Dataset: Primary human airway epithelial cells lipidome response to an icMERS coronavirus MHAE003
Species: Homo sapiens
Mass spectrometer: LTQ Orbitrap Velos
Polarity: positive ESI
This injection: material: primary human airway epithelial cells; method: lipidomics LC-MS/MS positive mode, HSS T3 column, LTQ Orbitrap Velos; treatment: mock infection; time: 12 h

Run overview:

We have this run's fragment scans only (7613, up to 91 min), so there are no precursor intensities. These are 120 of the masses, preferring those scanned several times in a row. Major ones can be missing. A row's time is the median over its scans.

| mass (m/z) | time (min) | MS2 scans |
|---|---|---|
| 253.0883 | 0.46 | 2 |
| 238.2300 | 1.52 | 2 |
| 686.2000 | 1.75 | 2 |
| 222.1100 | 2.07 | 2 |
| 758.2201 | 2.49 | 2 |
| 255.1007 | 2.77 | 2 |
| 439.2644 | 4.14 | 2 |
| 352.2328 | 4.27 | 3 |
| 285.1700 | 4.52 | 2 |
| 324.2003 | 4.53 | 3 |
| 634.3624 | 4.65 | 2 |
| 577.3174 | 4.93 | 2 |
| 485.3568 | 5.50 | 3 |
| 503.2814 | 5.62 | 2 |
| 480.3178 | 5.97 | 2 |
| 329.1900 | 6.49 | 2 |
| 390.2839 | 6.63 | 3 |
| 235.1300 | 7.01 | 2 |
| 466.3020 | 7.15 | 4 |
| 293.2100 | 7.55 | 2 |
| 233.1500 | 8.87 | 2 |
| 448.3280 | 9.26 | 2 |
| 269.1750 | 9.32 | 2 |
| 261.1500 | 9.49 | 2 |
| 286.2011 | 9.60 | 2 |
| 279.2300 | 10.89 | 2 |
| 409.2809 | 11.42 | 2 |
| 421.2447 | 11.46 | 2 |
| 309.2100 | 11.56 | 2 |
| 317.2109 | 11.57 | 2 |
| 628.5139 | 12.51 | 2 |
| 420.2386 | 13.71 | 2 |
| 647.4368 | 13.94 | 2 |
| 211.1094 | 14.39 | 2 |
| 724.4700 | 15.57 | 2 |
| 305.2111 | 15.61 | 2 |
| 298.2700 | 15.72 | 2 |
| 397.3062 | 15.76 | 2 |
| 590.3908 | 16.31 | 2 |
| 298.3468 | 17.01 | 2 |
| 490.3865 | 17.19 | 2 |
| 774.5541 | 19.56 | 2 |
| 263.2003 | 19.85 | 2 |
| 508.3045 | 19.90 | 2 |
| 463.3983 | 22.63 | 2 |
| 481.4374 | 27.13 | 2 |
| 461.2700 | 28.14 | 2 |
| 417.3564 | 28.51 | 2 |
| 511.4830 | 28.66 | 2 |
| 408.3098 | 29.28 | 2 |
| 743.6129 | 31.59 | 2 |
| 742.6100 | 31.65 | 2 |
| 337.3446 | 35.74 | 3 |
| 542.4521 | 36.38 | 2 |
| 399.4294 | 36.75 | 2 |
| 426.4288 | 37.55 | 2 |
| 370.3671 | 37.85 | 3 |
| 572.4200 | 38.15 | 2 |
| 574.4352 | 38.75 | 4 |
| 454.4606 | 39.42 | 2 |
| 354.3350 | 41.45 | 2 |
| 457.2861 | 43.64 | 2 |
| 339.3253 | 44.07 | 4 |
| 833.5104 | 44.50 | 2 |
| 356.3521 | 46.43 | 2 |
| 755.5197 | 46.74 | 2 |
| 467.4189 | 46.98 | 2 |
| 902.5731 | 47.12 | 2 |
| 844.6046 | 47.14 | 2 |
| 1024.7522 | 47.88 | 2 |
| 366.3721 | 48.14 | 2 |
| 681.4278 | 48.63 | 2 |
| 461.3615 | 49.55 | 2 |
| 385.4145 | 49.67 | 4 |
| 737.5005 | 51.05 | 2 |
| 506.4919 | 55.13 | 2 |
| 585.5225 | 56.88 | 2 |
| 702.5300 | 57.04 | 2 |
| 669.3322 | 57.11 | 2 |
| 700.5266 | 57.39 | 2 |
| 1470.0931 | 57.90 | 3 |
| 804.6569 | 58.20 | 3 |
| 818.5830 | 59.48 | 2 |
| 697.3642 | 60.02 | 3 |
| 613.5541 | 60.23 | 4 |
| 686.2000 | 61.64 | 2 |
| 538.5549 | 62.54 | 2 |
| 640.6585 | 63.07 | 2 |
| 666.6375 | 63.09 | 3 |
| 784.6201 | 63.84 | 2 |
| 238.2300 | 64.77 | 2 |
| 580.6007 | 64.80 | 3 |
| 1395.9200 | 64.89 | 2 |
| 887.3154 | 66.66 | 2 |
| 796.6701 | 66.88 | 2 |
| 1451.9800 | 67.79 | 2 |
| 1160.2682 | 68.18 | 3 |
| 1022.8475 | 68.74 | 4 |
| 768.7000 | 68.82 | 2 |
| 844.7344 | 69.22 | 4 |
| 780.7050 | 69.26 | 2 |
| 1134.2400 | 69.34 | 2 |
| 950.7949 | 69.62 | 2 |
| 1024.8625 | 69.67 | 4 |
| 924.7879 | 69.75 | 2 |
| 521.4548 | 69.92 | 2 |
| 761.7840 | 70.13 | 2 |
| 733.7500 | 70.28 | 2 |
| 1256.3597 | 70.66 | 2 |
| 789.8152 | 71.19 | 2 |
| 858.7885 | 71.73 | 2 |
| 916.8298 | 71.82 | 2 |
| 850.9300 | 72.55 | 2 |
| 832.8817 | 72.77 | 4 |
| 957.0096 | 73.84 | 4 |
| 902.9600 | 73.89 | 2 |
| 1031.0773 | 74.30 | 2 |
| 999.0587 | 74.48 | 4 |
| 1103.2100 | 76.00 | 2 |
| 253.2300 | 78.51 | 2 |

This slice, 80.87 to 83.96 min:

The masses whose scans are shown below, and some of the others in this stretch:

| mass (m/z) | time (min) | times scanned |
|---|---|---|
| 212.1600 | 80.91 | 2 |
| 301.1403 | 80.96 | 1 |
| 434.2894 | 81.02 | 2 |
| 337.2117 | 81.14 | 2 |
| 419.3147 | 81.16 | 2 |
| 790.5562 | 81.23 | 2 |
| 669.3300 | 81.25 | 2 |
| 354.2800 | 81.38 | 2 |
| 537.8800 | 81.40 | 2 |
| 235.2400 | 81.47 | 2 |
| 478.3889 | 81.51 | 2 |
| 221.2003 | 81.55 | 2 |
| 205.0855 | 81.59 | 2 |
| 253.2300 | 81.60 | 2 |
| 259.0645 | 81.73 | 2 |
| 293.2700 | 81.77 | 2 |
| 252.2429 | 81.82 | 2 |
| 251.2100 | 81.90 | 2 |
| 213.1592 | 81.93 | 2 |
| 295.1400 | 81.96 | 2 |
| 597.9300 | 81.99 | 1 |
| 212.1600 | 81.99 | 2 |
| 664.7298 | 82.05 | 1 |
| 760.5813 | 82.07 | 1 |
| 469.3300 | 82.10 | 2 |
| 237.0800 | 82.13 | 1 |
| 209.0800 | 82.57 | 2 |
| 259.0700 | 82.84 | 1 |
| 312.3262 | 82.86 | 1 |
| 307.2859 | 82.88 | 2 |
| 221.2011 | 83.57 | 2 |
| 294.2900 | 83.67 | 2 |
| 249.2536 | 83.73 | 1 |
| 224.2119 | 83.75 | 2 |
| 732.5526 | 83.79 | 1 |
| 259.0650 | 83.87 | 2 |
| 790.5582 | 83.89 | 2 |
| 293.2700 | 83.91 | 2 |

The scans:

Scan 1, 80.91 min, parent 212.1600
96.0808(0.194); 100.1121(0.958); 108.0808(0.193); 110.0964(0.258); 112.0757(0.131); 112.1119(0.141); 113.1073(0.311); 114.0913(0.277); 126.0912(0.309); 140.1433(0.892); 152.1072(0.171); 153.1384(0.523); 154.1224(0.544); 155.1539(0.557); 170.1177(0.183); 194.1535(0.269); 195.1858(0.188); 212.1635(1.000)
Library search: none. No formula scored well.

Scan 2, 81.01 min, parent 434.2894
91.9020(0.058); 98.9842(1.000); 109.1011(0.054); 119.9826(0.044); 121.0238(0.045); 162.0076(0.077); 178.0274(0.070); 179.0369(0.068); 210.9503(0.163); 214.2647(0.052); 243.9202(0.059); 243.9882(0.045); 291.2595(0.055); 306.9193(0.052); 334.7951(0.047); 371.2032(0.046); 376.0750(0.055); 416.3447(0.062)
Best ion formula, uncertain: C25H40NO5+. This scan alone may not settle the call. Much of the strong signal is not assigned to this ion.

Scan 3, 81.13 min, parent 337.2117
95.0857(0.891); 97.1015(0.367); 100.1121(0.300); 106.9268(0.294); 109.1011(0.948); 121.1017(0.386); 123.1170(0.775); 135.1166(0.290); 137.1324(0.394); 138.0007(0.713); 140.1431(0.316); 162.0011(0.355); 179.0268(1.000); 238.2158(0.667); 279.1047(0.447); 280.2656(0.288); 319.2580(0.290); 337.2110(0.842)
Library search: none. No formula scored well. Fragments with one fitting formula: 140.1431 C9H18N+, 137.1324 C10H17+, 135.1166 C10H15+, 123.1170 C9H15+, 121.1017 C9H13+, 109.1011 C8H13+, 100.1121 C6H14N+, 97.1015 C7H13+, 95.0857 C7H11+.

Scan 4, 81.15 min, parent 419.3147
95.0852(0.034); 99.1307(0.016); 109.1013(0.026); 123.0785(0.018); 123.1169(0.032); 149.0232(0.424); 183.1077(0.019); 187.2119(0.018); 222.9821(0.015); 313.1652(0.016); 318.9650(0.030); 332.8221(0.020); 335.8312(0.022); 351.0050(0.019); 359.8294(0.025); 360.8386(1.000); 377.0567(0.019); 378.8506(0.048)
Likely formula C26H42O4 ([M+H]+, ion C26H43O4+). Much of the strong signal is not assigned to this ion.

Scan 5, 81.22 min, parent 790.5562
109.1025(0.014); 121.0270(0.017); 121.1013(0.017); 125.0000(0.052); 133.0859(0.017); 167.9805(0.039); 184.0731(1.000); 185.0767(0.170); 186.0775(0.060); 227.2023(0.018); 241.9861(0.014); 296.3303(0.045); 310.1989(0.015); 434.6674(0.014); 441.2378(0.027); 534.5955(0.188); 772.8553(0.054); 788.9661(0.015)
Likely formula C42H80NO10P ([M+H]+, ion C42H81NO10P+). (p = 0.90). Class: Glycerophospholipids.
Assigned peaks:
  534.5955 = C37H76N+
  296.3303 = C20H42N+
  184.0731 = C5H15NO4P+
  125.0000 = C2H6O4P+

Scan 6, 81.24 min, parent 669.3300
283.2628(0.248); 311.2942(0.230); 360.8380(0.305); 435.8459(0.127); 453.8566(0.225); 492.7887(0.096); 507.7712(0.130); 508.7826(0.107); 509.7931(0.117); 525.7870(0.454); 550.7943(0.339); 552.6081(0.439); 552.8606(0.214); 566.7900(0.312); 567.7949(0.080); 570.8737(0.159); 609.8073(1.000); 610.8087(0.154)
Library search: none. No formula scored well.

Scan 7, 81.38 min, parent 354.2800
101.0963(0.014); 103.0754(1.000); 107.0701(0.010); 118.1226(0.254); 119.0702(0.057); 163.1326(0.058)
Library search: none. No formula scored well. Fragments with one fitting formula: 163.1326 C8H19O3+, 119.0702 C5H11O3+, 118.1226 C6H16NO+.

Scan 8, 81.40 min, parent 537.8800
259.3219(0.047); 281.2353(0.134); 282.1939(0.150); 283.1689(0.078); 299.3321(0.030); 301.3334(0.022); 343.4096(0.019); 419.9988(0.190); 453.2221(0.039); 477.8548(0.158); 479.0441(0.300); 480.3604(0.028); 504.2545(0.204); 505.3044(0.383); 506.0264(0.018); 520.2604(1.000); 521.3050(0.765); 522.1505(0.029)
Reads as inorganic or metal-containing ion. This scan alone may not settle the call. (p = 0.78)

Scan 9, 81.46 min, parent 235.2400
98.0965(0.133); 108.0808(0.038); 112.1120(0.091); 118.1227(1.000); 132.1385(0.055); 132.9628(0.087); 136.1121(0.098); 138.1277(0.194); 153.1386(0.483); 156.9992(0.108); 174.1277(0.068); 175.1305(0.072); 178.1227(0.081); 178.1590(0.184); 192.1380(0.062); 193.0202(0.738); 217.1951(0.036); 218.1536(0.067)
The ion at 118.1227 would be the monomer if this is a proton-bound dimer. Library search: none. No formula scored well. Fragments with one fitting formula: 132.1385 C7H18NO+, 118.1227 C6H16NO+.

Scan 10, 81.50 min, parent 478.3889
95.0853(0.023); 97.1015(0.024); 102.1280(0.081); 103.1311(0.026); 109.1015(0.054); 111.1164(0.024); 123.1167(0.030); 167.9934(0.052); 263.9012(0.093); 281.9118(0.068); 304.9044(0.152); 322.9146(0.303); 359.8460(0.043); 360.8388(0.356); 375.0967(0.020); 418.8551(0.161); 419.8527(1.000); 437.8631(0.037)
Best ion formula, uncertain: C29H52NO4+. This spectrum alone may not be enough to confirm it. Much of the strong signal is not assigned to this ion.

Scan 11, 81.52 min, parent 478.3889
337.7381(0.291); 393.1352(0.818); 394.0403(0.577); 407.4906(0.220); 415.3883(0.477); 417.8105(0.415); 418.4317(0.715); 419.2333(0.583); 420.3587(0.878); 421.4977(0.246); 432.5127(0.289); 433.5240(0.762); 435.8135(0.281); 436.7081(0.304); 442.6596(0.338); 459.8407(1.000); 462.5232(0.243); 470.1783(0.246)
Best ion formula, uncertain: C29H52NO4+.

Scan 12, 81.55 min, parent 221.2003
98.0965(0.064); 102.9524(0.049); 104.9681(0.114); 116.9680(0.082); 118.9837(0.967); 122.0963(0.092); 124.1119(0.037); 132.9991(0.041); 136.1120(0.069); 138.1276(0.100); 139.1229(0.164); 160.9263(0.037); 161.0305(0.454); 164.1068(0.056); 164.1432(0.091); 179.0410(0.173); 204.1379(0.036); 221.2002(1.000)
Best ion formula, uncertain: C14H25N2+. This ion alone may not settle the call.

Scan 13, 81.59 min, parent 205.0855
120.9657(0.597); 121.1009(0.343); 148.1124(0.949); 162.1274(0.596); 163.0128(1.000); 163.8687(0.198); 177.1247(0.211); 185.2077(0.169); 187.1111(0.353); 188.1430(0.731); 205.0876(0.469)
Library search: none. No formula scored well.

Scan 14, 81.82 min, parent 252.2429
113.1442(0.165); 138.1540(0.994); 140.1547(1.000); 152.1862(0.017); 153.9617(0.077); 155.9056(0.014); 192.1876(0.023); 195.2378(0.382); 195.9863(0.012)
Ion formula C15H30N3+; adduct and structure open. This scan alone may not settle the call. Much of the strong signal is not assigned to this ion.

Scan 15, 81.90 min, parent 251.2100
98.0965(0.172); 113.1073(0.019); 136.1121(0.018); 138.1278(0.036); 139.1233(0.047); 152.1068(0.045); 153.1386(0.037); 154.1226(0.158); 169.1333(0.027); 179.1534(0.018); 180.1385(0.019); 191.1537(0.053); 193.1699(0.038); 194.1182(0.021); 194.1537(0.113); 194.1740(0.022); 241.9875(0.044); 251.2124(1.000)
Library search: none. Ranked ion formulas (unconfirmed): C15H27N2O+ 0.81. If right, neutral C15H26N2O, [M+H]+. Assuming C15H27N2O+: fragments: 194.1537 C12H20NO+, 193.1699 C12H21N2+, 191.1537 C12H19N2+, 180.1385 C11H18NO+, 179.1534 C11H19N2+, 169.1333 C9H17N2O+, 154.1226 C9H16NO+, 153.1386 C9H17N2+, 152.1068 C9H14NO+, 139.1233 C8H15N2+, 138.1278 C9H16N+, 136.1121 C9H14N+, 113.1073 C6H13N2+, 98.0965 C6H12N+.

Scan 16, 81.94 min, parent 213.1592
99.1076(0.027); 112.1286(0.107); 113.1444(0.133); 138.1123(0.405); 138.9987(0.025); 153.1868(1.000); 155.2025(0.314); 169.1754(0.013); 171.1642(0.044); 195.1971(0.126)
Best ion formula, uncertain: C11H21N2O2+. This scan alone may not settle the call. Much of the strong signal is not assigned to this ion.

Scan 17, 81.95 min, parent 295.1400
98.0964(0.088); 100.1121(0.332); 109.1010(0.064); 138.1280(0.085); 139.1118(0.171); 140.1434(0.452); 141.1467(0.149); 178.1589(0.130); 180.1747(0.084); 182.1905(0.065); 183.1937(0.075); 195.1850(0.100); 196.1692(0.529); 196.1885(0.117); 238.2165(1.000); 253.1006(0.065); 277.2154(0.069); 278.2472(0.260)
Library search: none. No formula scored well. Fragments with one fitting formula: 140.1434 C9H18N+, 138.1280 C9H16N+, 109.1010 C8H13+, 100.1121 C6H14N+, 98.0964 C6H12N+.

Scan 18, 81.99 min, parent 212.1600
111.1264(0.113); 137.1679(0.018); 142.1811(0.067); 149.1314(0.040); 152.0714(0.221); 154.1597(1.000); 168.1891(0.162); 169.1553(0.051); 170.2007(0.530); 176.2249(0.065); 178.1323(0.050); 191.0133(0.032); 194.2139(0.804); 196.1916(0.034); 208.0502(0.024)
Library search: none. No formula scored well.

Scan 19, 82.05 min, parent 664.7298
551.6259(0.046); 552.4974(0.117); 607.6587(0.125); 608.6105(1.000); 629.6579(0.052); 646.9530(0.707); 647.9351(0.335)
Reads as inorganic or metal-containing ion. This scan alone may not settle the call. (p = 0.70)

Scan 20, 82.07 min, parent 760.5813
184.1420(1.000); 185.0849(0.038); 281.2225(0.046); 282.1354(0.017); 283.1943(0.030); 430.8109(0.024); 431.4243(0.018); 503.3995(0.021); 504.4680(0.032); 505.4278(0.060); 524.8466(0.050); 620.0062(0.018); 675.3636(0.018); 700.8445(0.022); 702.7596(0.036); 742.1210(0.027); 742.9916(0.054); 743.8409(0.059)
Best ion formula, uncertain: C42H83NO8P+. This scan alone may not settle the call. Much of the strong signal is not assigned to this ion.

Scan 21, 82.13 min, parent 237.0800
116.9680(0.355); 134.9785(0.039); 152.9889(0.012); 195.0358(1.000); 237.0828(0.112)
Reads as inorganic or metal-containing ion. (p = 0.93)

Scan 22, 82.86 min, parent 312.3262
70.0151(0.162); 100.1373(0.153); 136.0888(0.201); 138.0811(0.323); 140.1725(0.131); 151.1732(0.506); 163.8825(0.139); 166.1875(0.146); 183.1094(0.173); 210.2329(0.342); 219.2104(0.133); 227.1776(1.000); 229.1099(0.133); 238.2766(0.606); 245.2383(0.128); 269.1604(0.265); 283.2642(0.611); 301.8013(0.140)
Best ion formula, uncertain: C20H42NO+. This scan alone may not settle the call. Much of the strong signal is not assigned to this ion.

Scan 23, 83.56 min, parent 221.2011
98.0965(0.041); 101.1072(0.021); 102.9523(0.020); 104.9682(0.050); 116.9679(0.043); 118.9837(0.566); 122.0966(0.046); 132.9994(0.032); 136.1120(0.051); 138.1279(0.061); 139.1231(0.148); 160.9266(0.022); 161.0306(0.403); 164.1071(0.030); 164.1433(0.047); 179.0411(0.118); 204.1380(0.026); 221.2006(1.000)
Best ion formula, uncertain: C14H25N2+. This ion alone may not settle the call.

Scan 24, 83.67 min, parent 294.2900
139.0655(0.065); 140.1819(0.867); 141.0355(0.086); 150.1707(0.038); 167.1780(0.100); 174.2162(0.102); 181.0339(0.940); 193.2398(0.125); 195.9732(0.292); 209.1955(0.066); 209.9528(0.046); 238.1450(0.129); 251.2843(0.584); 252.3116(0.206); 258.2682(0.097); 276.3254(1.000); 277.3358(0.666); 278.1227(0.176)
Ion formula C18H36N3+; adduct and structure open. This scan alone may not settle the call. Much of the strong signal is not assigned to this ion.

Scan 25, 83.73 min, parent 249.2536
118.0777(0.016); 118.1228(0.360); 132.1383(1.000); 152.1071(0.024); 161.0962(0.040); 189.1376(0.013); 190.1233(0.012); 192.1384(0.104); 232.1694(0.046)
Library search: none. No formula scored well. Fragments with one fitting formula: 132.1383 C7H18NO+, 118.1228 C6H16NO+.

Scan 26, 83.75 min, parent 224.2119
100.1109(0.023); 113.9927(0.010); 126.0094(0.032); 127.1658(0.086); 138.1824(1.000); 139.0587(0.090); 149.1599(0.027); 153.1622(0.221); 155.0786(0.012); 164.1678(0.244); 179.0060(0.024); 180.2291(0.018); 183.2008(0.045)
Ion formula C13H26N3+; adduct and structure open. This scan alone may not settle the call. Much of the strong signal is not assigned to this ion.

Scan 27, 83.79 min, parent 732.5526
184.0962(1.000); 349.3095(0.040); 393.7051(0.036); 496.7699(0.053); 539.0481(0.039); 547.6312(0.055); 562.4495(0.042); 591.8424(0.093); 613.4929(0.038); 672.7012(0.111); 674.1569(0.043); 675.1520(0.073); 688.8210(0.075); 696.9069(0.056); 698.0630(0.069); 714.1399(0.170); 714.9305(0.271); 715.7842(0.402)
Best ion formula, uncertain: C40H79NO8P+. (p = 0.59). Class: Glycerophospholipids.
Assigned peaks:
  184.0962 = C9H14NO3+

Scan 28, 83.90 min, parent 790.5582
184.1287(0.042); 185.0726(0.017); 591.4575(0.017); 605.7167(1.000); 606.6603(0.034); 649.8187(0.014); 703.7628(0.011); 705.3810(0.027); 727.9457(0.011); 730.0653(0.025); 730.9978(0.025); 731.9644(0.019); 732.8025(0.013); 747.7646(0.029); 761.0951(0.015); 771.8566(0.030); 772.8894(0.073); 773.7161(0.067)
Ion formula C42H81NO10P+; adduct and structure open. This scan alone may not settle the call. Much of the strong signal is not assigned to this ion.

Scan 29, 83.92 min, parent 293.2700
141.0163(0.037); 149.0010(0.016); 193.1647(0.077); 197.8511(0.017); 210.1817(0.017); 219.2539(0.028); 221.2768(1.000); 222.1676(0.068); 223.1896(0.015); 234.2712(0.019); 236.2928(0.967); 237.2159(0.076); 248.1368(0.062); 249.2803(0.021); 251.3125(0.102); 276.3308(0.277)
Ion formula C17H33N4+; adduct and structure open. This scan alone may not settle the call. Much of the strong signal is not assigned to this ion.

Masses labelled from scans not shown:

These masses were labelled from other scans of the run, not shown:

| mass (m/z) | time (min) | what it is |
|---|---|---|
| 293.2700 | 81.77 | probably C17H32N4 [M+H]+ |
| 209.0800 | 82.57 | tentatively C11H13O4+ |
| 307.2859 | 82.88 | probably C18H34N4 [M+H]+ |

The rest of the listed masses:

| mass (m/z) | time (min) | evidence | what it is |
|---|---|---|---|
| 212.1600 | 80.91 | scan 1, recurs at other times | not assigned (perhaps background, or a peak's tail) |
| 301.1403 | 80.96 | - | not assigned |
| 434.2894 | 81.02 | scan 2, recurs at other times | tentatively C25H40NO5+ (the spectrum may be mixed) (perhaps background, or a peak's tail) |
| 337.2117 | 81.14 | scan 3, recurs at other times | not assigned (perhaps background, or a peak's tail) |
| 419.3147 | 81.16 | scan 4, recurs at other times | probably C26H42O4 [M+H]+ (the spectrum may be mixed) (perhaps background, or a peak's tail) |
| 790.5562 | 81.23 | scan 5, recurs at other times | probably C42H80NO10P [M+H]+ (perhaps background, or a peak's tail) |
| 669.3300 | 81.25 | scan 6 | not assigned |
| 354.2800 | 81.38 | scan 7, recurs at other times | not assigned (perhaps background, or a peak's tail) |
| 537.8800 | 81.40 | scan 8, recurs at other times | probably an inorganic or metal-containing ion (perhaps background, or a peak's tail) |
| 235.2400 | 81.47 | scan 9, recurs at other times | not assigned (perhaps background, or a peak's tail) |
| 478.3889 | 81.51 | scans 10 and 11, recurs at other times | tentatively C29H52NO4+ (the spectrum may be mixed) (perhaps background, or a peak's tail) |
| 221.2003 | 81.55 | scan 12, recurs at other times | tentatively C14H25N2+ (perhaps background, or a peak's tail) |
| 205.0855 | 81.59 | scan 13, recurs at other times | not assigned (perhaps background, or a peak's tail) |
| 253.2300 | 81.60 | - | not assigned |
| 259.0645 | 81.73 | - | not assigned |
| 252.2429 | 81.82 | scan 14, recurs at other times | probably C15H30N3+ (the spectrum may be mixed) (perhaps background, or a peak's tail) |
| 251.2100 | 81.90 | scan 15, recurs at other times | not assigned (perhaps background, or a peak's tail) |
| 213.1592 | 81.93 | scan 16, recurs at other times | tentatively C11H21N2O2+ (the spectrum may be mixed) (perhaps background, or a peak's tail) |
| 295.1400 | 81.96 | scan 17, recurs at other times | not assigned (perhaps background, or a peak's tail) |
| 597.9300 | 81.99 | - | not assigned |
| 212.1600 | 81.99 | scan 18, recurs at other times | not assigned (perhaps background, or a peak's tail) |
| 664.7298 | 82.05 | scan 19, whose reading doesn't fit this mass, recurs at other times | not assigned (perhaps background, or a peak's tail) |
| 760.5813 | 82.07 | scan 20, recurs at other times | tentatively C42H83NO8P+ (the spectrum may be mixed) (perhaps background, or a peak's tail) |
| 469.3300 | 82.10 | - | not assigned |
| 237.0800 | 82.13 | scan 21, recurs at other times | probably an inorganic or metal-containing ion (perhaps background, or a peak's tail) |
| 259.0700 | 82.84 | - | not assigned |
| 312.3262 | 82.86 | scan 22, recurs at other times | tentatively C20H42NO+ (the spectrum may be mixed) (perhaps background, or a peak's tail) |
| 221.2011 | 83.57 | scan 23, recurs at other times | tentatively C14H25N2+ (perhaps background, or a peak's tail) |
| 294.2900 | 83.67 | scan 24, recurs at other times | probably C18H36N3+ (the spectrum may be mixed) (perhaps background, or a peak's tail) |
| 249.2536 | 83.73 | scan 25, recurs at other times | not assigned (perhaps background, or a peak's tail) |
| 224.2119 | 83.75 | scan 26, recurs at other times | probably C13H26N3+ (the spectrum may be mixed) (perhaps background, or a peak's tail) |
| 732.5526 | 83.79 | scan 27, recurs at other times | tentatively C40H79NO8P+ (perhaps background, or a peak's tail) |
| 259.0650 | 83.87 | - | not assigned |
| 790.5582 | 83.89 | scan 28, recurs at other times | probably C42H81NO10P+ (the spectrum may be mixed) (perhaps background, or a peak's tail) |
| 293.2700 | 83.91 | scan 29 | probably C17H33N4+ (the spectrum may be mixed) |